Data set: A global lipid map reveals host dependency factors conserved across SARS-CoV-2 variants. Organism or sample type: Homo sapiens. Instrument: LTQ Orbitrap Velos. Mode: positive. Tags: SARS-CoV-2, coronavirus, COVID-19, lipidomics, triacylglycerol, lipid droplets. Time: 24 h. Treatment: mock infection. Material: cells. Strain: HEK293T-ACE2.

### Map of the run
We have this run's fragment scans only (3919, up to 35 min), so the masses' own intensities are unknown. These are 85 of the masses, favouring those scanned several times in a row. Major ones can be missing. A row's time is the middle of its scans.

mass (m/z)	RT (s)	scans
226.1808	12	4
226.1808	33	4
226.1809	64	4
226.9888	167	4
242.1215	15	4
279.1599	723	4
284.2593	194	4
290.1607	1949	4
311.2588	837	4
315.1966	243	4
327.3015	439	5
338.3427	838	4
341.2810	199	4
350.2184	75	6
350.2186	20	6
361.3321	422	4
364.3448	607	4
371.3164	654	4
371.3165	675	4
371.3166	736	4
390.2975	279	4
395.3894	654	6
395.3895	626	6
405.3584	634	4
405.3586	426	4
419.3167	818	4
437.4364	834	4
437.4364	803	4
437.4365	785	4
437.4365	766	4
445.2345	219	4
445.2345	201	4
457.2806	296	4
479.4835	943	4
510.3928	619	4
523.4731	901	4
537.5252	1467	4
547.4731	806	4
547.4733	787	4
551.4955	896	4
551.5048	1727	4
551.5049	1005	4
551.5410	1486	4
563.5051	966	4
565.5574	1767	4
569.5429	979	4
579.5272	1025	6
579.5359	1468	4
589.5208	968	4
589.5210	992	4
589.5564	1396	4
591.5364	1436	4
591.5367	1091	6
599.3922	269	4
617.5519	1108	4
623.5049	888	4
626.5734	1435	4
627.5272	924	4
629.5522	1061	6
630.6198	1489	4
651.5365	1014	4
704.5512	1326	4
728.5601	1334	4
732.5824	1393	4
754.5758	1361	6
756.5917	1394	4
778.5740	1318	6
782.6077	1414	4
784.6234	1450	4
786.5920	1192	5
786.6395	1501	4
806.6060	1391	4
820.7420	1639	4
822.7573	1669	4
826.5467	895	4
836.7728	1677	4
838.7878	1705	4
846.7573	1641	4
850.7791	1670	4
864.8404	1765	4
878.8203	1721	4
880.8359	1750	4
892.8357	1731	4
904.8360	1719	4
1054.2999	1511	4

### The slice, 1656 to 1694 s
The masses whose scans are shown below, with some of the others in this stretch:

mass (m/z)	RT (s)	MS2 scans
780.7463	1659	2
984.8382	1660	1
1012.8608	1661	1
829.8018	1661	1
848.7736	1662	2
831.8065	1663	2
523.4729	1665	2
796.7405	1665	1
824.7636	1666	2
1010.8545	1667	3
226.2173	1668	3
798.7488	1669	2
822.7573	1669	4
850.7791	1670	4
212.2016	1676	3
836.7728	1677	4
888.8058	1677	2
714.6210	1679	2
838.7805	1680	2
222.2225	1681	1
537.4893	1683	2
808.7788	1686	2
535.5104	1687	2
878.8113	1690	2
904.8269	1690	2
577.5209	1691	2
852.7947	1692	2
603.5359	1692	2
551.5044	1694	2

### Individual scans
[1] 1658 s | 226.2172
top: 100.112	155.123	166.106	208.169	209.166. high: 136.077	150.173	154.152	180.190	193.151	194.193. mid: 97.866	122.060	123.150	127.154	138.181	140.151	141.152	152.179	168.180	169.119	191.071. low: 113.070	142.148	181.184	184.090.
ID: Best ion formula, uncertain: C14H28NO+. Much of the strong signal is not assigned to this ion.

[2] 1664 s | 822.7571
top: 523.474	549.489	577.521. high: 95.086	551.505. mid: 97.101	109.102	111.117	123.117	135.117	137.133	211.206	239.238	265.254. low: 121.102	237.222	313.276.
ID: Lipid: TG 48:1 (C51H96O6, [M+NH4]+).
Peak assignments: 95.086 C7H11+ | 97.101 C7H13+ | 109.102 C8H13+ | 111.117 C8H15+ | 121.102 C9H13+ | 123.117 C9H15+ | 135.117 C10H15+ | 137.133 C10H17+ | 211.206 C14H27O+ | 237.222 C16H29O+ | 239.238 C16H31O+ | 265.254 C18H33O+ | 523.474 C33H63O4+ | 549.489 C35H65O4+ | 551.505 C35H67O4+ | 577.521 C37H69O4+

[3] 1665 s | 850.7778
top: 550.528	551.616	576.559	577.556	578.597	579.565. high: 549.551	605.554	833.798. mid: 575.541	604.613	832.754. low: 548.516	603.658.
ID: Best ion formula, uncertain: C53H102NO6+. What was isolated is the M+2 isotope of that ion.

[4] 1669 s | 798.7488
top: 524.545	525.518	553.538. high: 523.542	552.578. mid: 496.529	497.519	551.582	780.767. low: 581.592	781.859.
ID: Best ion formula, uncertain: C49H98NO6+. What was isolated is the M+2 isotope of that ion.

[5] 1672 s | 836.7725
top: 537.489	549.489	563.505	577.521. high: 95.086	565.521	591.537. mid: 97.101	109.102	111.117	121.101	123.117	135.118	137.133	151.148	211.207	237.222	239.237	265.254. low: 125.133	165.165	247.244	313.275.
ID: [M+NH4]+ of TG 49:1, C52H98O6 (rule-based lipid annotation).
Peak assignments: 95.086 C7H11+ | 97.101 C7H13+ | 109.102 C8H13+ | 111.117 C8H15+ | 121.101 C9H13+ | 123.117 C9H15+ | 135.118 C10H15+ | 137.133 C10H17+ | 151.148 C11H19+ | 211.207 C14H27O+ | 237.222 C16H29O+ | 239.237 C16H31O+ | 265.254 C18H33O+ | 537.489 C34H65O4+ | 549.489 C35H65O4+ | 563.505 C36H67O4+ | 565.521 C36H69O4+ | 577.521 C37H69O4+ | 591.537 C38H71O4+

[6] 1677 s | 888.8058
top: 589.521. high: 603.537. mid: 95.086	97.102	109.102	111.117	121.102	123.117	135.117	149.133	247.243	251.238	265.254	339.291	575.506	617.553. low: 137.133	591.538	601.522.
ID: Level 3: TG 53:3 | C56H102O6 | [M+NH4]+.
Peak assignments: 95.086 C7H11+ | 97.102 C7H13+ | 109.102 C8H13+ | 111.117 C8H15+ | 121.102 C9H13+ | 123.117 C9H15+ | 135.117 C10H15+ | 149.133 C11H17+ | 247.243 C18H31+ | 251.238 C17H31O+ | 265.254 C18H33O+ | 339.291 C21H39O3+ | 575.506 C37H67O4+ | 589.521 C38H69O4+ | 591.538 C38H71O4+ | 603.537 C39H71O4+ | 617.553 C40H73O4+

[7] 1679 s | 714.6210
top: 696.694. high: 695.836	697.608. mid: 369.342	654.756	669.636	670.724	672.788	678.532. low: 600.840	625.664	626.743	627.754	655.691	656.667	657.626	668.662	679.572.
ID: Best ion formula, uncertain: C49H80NO2+. This scan alone may not settle the call.

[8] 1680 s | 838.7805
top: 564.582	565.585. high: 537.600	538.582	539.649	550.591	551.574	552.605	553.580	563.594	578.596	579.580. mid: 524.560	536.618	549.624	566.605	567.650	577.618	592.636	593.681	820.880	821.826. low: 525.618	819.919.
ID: Best ion formula, uncertain: C52H102NO6+. What was isolated is the M+2 isotope of that ion.

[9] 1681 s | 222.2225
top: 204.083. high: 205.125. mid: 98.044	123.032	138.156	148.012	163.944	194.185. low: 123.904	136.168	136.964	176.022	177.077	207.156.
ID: Best ion formula, uncertain: C15H28N+. Another ion of the same compound would help confirm this. Much of the strong signal is not assigned to this ion.

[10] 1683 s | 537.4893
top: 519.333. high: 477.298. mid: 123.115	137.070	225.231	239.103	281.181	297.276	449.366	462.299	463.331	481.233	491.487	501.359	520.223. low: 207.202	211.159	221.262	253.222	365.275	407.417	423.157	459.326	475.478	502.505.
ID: Composition C34H65O4+; not identified further. This scan alone may not settle the call. Much of the strong signal is not assigned to this ion.

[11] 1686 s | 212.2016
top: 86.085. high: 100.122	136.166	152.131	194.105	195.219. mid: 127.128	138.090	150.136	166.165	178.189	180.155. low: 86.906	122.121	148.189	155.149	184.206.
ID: Best ion formula, uncertain: C13H26NO+. Much of the strong signal is not assigned to this ion.

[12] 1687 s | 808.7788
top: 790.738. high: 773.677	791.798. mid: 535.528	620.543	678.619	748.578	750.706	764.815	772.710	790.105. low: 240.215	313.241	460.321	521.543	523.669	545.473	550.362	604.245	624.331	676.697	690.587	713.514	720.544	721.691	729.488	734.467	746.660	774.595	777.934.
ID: Best ion formula, uncertain: C51H102NO5+. This scan alone may not settle the call.

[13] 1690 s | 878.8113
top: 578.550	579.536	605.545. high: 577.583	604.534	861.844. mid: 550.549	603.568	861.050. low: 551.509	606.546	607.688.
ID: Best ion formula, uncertain: C55H106NO6+. What was isolated is the M+2 isotope of that ion. Estimated probability 0.59.

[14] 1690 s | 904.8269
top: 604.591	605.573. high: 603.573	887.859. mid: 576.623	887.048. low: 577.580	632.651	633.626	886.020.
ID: Composition C57H108NO6+; not identified further. What was isolated is the M+2 isotope of that ion.

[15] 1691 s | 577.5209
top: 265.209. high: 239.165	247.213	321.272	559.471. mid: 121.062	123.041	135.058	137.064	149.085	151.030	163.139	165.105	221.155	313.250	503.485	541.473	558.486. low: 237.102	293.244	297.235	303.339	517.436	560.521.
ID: Best ion formula, uncertain: C37H69O4+. This scan alone may not settle the call. Much of the strong signal is not assigned to this ion.

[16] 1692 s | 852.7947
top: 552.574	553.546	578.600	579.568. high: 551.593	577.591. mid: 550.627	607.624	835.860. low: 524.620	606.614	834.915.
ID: Best ion formula, uncertain: C53H104NO6+. What was isolated is the M+2 isotope of that ion. Estimated probability 0.63.

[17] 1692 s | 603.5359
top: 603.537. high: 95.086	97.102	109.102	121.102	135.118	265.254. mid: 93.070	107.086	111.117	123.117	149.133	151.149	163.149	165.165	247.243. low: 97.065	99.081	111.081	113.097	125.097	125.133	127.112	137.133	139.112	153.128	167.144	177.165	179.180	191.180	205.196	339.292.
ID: Composition C39H71O4+; not identified further. Estimated probability 1.00. Likely class: Glycerolipids.
Peak assignments: 93.070 C7H9+ | 95.086 C7H11+ | 97.065 C6H9O+ | 97.102 C7H13+ | 99.081 C6H11O+ | 107.086 C8H11+ | 109.102 C8H13+ | 111.081 C7H11O+ | 111.117 C8H15+ | 113.097 C7H13O+ | 121.102 C9H13+ | 123.117 C9H15+ | 125.097 C8H13O+ | 125.133 C9H17+ | 135.118 C10H15+ | 137.133 C10H17+ | 139.112 C9H15O+ | 149.133 C11H17+ | 151.149 C11H19+ | 153.128 C10H17O+ | 163.149 C12H19+ | 165.165 C12H21+ | 177.165 C13H21+ | 179.180 C13H23+ | 191.180 C14H23+ | 205.196 C15H25+ | 247.243 C18H31+ | 265.254 C18H33O+ | 339.292 C21H39O3+ | 603.537 C39H71O4+ precursor

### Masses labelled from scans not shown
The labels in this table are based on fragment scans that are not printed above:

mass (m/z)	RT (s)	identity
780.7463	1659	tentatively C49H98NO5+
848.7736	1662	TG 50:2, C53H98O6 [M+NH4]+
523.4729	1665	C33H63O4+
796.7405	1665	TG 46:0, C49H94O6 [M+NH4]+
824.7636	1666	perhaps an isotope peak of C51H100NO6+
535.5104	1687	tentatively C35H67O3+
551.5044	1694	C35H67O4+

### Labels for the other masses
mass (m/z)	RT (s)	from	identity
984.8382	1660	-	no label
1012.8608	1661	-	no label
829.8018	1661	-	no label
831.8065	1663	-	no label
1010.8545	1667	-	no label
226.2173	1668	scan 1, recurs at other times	tentatively C14H28NO+ (the spectrum may be mixed) (perhaps background, or a peak's tail)
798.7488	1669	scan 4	perhaps an isotope peak of C49H98NO6+
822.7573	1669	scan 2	TG 48:1, C51H96O6 [M+NH4]+
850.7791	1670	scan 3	perhaps an isotope peak of C53H102NO6+
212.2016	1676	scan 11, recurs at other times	tentatively C13H26NO+ (the spectrum may be mixed) (perhaps background, or a peak's tail)
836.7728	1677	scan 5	TG 49:1, C52H98O6 [M+NH4]+
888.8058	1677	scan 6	TG 53:3, C56H102O6 [M+NH4]+
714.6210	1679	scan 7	tentatively C49H80NO2+
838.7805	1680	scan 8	perhaps an isotope peak of C52H102NO6+
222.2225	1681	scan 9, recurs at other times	tentatively C15H28N+ (the spectrum may be mixed) (perhaps background, or a peak's tail)
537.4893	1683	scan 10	probably C34H65O4+ (the spectrum may be mixed)
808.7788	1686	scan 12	tentatively C51H102NO5+
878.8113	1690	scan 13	perhaps an isotope peak of C55H106NO6+
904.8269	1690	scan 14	perhaps an isotope peak of C57H108NO6+
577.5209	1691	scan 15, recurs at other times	tentatively C37H69O4+ (the spectrum may be mixed) (perhaps background, or a peak's tail)
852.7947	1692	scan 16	perhaps an isotope peak of C53H104NO6+
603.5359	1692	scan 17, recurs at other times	C39H71O4+ (perhaps background, or a peak's tail)